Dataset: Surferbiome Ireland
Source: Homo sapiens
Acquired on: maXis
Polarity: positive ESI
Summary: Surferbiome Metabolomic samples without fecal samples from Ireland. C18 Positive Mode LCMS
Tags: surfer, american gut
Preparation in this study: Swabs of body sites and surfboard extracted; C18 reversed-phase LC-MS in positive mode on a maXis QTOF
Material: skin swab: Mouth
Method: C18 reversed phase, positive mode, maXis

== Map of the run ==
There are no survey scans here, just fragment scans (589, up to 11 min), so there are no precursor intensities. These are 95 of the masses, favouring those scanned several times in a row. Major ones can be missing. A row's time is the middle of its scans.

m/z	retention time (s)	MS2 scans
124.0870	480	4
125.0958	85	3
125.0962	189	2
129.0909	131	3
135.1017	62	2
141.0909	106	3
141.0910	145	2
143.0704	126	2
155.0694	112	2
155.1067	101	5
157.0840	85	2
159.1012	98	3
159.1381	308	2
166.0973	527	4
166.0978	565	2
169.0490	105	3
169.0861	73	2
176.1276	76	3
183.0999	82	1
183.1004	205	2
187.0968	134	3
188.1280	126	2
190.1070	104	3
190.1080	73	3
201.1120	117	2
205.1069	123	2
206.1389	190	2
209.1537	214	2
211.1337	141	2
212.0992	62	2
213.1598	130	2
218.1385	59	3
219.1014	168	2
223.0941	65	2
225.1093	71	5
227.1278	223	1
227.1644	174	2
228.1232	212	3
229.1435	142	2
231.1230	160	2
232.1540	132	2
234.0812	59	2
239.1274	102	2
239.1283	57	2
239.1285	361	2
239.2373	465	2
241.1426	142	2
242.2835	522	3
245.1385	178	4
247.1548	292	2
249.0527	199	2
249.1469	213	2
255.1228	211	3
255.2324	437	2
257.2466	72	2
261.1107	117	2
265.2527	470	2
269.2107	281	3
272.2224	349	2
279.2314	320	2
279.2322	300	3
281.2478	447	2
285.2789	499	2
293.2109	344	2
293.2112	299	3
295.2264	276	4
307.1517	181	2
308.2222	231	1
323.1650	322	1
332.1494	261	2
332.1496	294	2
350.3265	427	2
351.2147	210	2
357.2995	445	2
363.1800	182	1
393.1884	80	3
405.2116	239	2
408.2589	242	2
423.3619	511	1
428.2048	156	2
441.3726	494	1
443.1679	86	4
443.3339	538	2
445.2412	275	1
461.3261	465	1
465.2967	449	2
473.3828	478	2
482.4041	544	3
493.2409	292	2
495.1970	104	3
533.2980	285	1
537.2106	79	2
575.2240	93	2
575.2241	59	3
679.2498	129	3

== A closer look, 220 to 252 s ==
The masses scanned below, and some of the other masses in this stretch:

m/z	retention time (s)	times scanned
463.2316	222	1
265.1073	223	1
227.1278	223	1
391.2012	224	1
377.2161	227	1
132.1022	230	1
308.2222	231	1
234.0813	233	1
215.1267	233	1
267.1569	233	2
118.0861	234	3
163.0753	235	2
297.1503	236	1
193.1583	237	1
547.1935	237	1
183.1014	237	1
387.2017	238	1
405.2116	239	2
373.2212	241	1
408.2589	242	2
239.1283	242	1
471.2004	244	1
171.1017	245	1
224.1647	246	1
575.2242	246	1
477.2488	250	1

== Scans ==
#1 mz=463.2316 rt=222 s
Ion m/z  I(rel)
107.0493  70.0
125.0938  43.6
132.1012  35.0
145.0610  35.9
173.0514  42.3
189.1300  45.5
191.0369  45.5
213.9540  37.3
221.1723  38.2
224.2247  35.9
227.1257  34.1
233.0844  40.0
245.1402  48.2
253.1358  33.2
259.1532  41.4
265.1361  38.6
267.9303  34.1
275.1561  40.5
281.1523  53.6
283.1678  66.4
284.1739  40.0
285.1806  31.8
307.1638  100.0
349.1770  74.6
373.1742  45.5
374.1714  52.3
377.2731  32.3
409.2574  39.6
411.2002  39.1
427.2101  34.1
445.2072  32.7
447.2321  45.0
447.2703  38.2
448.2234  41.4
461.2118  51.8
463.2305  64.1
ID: Best ion formula, uncertain: C25H35O8+. A better scan would help confirm this. Some main peaks are unassigned, so the spectrum may be mixed.

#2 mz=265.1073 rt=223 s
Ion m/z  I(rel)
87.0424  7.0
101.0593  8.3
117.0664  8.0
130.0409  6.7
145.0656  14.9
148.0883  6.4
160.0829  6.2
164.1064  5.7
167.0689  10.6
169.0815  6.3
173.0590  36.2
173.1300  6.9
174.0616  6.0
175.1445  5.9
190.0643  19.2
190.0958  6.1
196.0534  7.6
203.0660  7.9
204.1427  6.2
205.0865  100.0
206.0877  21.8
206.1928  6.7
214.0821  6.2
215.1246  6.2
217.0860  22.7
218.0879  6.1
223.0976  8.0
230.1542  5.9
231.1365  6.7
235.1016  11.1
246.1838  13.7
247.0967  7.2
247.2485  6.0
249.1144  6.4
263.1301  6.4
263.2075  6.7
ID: The ion is C14H17O5+.
Peak formulas, by exact mass: 101.0593: C5H9O2+ (loss of C9H8O3); 145.0656: C10H9O+ (loss of C4H8O4); 173.0590: C11H9O2+ (loss of C3H8O3); 205.0865: C12H13O3+ (loss of C2H4O2); 217.0860: C13H13O3+ (loss of CH4O2); 223.0976: C12H15O4+ (loss of C2H2O); 247.0967: C14H15O4+ (loss of H2O)

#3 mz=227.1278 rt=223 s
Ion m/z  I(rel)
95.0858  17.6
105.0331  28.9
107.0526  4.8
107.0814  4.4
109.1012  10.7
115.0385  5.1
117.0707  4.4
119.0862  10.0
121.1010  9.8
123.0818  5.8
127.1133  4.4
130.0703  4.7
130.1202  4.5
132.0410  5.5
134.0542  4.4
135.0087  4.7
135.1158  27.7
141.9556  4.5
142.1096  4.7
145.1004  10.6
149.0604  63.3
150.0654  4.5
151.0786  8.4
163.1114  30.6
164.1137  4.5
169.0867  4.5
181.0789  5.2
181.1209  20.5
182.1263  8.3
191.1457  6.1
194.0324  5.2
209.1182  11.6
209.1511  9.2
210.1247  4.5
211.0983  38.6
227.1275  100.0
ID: Likely formula C12H18O4 ([M+H]+, ion C12H19O4+).
Peak formulas, by exact mass: 95.0858: C7H11+ (loss of C5H8O4); 105.0331: C7H5O+; 109.1012: C8H13+ (loss of C4H6O4); 115.0385: C5H7O3+ (loss of C7H12O); 117.0707: C9H9+; 119.0862: C9H11+ (loss of C3H8O4); 121.1010: C9H13+ (loss of C3H6O4); 145.1004: C11H13+; 149.0604: C9H9O2+; 163.1114: C11H15O+ (loss of CH2O2 + H2O); 169.0867: C9H13O3+ (loss of C3H6O); 209.1182: C12H17O3+ (loss of H2O); 227.1275: C12H19O4+ precursor

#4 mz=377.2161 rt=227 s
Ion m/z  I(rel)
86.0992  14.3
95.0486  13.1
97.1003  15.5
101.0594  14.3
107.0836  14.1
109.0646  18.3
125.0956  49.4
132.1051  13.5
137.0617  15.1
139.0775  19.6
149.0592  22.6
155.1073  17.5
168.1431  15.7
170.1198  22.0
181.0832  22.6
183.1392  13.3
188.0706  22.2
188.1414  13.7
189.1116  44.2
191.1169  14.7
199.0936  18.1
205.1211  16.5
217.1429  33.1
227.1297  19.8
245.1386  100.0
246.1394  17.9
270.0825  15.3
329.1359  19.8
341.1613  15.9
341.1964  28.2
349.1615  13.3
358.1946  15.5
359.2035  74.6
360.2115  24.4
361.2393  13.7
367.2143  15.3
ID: Best ion formula, uncertain: C18H33O8+. A better scan would help confirm this.

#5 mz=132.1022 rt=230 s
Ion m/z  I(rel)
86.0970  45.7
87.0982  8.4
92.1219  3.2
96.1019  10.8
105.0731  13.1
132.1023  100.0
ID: Likely formula C6H13NO2 ([M+H]+, ion C6H14NO2+).
Structure candidates for C6H13NO2 [M+H]+, most likely first: 26% Isoleucine, CCC(C)C(N)C(=O)O; 4% Leucine, CC(C)CC(N)C(=O)O; 70% something else
Peak formulas, by exact mass: 86.0970: C5H12N+ (loss of CH2O2); 132.1023: C6H14NO2+ precursor

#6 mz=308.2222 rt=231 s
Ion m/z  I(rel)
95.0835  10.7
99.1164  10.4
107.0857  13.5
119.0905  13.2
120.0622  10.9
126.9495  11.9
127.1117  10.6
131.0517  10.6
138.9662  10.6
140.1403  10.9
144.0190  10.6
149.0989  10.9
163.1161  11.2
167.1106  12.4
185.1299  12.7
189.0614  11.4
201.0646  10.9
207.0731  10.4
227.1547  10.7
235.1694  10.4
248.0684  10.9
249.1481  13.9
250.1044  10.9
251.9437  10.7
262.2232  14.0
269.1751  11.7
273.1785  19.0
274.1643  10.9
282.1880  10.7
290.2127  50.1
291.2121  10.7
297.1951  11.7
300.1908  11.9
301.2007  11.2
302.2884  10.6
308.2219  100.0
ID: The ion is C18H30NO3+. Some main peaks are unassigned, so the spectrum may be mixed.

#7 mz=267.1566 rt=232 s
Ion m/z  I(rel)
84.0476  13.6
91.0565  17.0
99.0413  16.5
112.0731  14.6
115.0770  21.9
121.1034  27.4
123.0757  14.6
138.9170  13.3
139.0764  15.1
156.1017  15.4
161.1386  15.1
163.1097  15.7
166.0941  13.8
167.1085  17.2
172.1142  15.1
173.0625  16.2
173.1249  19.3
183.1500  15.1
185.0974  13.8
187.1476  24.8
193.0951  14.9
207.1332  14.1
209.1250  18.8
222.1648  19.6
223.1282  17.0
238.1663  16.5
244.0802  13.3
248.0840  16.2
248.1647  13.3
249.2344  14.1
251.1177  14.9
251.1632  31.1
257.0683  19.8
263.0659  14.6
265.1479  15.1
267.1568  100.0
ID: Best ion formula, uncertain: C13H24NaO4+. Some main peaks are unassigned, so the spectrum may be mixed.

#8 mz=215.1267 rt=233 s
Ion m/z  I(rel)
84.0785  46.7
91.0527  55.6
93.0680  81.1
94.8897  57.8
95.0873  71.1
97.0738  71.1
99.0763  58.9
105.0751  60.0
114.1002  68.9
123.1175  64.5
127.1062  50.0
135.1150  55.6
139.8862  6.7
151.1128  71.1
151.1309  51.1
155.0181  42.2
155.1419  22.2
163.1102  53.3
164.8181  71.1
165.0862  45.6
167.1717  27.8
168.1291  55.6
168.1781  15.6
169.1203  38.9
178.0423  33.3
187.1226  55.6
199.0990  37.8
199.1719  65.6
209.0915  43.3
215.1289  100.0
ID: The ion is C11H19O4+. A better scan would help confirm this. Some main peaks are unassigned, so the spectrum may be mixed.

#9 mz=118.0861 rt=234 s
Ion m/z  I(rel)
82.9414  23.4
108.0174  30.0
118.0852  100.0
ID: Best ion formula, uncertain: C5H12NO2+. A better scan would help confirm this.

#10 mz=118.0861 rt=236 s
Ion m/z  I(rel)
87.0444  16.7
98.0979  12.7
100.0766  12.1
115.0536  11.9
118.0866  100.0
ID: The ion is C5H12NO2+.
Peak formulas, by exact mass: 87.0444: C4H7O2+ (loss of CH5N); 100.0766: C5H10NO+ (loss of H2O); 118.0866: C5H12NO2+ precursor

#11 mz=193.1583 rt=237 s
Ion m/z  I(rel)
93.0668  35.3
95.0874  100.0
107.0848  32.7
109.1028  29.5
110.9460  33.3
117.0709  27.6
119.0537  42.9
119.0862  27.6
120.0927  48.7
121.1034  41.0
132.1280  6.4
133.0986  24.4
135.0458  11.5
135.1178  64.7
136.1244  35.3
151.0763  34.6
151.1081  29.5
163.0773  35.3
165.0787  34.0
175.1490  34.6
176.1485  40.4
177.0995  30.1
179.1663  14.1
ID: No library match. No formula scored well. By mass alone: 135.1178 C10H15+, 119.0862 C9H11+, 107.0848 C8H11+.

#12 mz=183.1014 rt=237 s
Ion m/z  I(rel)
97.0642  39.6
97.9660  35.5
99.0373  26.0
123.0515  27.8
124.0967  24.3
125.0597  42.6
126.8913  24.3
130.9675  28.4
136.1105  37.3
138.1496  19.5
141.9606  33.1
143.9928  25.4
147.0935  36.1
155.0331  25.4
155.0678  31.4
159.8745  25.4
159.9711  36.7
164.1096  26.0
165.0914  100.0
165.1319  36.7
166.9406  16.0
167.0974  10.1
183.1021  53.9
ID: Best ion formula, uncertain: C10H15O3+. Some main peaks are unassigned, so the spectrum may be mixed.

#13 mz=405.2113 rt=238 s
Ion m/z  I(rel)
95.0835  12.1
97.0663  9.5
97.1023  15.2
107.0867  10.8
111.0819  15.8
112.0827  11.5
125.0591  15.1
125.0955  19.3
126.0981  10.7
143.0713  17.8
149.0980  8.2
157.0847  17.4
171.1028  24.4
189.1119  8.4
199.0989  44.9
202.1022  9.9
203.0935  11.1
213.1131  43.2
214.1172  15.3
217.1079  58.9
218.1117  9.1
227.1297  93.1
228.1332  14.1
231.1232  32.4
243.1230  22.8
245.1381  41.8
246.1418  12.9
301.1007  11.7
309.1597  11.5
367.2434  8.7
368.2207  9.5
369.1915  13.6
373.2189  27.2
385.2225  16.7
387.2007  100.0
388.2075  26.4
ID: Best ion formula, uncertain: C19H33O9+.
Peak formulas, by exact mass: 125.0591: C7H9O2+; 125.0955: C8H13O+; 143.0713: C7H11O3+; 189.1119: C9H17O4+; 213.1131: C11H17O4+ (loss of C8H16O5); 217.1079: C10H17O5+ (loss of C9H16O4); 231.1232: C11H19O5+ (loss of C8H14O4); 243.1230: C12H19O5+ (loss of C7H14O4); 245.1381: C12H21O5+ (loss of C7H12O4); 369.1915: C19H29O7+ (loss of 2 H2O); 387.2007: C19H31O8+ (loss of H2O); 388.2075: C19H32O8+•

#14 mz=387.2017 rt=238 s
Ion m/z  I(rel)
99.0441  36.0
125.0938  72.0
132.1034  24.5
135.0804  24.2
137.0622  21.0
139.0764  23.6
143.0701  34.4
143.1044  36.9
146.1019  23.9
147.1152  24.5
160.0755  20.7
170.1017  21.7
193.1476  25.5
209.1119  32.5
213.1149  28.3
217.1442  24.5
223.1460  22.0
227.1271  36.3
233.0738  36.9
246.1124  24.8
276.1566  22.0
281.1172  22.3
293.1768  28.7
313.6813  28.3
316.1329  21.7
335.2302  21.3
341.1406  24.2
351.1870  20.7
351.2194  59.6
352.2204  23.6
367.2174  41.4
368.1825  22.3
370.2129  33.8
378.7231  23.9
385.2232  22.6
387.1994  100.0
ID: The ion is C19H31O8+. Another ion of the same compound would help confirm this. Some main peaks are unassigned, so the spectrum may be mixed.

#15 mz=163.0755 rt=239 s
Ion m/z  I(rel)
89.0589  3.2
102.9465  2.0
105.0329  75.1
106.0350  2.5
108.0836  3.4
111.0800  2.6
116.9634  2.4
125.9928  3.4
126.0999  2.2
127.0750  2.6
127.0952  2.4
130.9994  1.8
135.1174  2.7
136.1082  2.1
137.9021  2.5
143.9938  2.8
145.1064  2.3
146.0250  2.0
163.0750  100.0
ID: Likely formula C10H10O2 ([M+H]+, ion C10H11O2+).
Structure candidates for C10H10O2 [M+H]+, most likely first: 17% 1-(7-methoxycyclohepta-1,3,4,6-tetraen-1-yl)ethanone, COC1=CC=C=CC=C1C(C)=O; 13% Benzoylacetone, CC(=O)CC(=O)c1ccccc1; 13% Allyl benzoate, C=CCOC(=O)c1ccccc1; 57% something else
Peak formulas, by exact mass: 105.0329: C7H5O+ (loss of C3H6O); 163.0750: C10H11O2+ precursor

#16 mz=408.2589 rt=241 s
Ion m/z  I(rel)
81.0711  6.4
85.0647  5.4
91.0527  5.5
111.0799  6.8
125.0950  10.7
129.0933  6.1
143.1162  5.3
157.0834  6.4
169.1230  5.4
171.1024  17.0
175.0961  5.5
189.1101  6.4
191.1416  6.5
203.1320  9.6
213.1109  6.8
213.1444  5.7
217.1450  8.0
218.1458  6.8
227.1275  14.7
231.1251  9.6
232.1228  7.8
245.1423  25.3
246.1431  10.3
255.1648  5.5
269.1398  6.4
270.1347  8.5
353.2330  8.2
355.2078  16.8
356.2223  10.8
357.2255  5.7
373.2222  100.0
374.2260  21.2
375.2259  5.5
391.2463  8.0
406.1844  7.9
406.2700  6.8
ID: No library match. No formula scored well. Precursor loses H2O + NH3 to 373.2222. By mass alone: 171.1024 C9H15O3+, 169.1230 C10H17O2+.

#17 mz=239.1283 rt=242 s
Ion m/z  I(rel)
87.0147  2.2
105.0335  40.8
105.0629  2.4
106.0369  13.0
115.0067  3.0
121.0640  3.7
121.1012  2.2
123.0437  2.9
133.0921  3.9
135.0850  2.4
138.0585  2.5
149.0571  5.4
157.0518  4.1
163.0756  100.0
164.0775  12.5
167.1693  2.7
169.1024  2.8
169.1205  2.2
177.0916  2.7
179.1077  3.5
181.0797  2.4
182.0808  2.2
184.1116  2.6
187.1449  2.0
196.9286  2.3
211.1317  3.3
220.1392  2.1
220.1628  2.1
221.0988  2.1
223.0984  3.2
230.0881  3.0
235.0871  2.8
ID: Likely formula C13H18O4 ([M+H]+, ion C13H19O4+). A better scan would help confirm this.
Peak formulas, by exact mass: 105.0335: C7H5O+ (loss of C6H14O3); 163.0756: C10H11O2+ (loss of C3H8O2)

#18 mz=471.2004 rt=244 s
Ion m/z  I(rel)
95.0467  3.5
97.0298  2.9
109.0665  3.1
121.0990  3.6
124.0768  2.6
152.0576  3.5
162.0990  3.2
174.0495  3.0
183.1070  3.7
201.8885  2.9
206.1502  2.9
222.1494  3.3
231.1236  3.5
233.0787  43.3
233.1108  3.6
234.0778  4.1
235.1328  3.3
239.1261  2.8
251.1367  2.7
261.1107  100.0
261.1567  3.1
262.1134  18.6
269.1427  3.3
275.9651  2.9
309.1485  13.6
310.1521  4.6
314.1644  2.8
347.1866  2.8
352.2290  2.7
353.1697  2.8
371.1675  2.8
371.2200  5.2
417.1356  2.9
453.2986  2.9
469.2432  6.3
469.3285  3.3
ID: Likely formula C24H32O8 ([M+Na]+, ion C24H32NaO8+).
Peak formulas, by exact mass: 233.0787: C11H14NaO4+; 309.1485: C20H21O3+

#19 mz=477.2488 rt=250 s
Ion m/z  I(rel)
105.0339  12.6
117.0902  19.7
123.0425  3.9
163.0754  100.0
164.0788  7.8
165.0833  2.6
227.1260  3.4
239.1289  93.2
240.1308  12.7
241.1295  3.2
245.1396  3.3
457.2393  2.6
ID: The ion is C26H37O8+.
Peak formulas, by exact mass: 105.0339: C7H5O+; 117.0902: C6H13O2+; 163.0754: C10H11O2+; 239.1289: C13H19O4+

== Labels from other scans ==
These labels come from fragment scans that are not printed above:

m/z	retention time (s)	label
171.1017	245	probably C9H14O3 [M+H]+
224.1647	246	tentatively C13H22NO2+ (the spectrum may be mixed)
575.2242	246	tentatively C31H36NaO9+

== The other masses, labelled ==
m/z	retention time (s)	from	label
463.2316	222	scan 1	tentatively C25H35O8+ (the spectrum may be mixed)
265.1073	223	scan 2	C14H17O5+
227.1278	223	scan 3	probably C12H18O4 [M+H]+
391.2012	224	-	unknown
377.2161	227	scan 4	tentatively C18H33O8+
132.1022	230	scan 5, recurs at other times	probably C6H13NO2 [M+H]+ (perhaps background, or a peak's tail)
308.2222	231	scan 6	probably C18H30NO3+ (the spectrum may be mixed)
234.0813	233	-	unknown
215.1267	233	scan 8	probably C11H19O4+ (the spectrum may be mixed)
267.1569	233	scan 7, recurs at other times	tentatively C13H24NaO4+ (the spectrum may be mixed) (perhaps background, or a peak's tail)
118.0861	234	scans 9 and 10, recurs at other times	tentatively C5H12NO2+ (perhaps background, or a peak's tail)
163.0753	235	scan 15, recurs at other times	probably C10H10O2 [M+H]+ (perhaps background, or a peak's tail)
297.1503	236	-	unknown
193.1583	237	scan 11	unknown
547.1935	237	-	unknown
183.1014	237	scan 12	tentatively C10H15O3+ (the spectrum may be mixed)
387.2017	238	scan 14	probably C19H31O8+ (the spectrum may be mixed)
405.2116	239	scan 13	tentatively C19H33O9+
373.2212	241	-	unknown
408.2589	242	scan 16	unknown
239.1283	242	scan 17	probably C13H18O4 [M+H]+
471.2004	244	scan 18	probably C24H32O8 [M+Na]+
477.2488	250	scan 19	C26H37O8+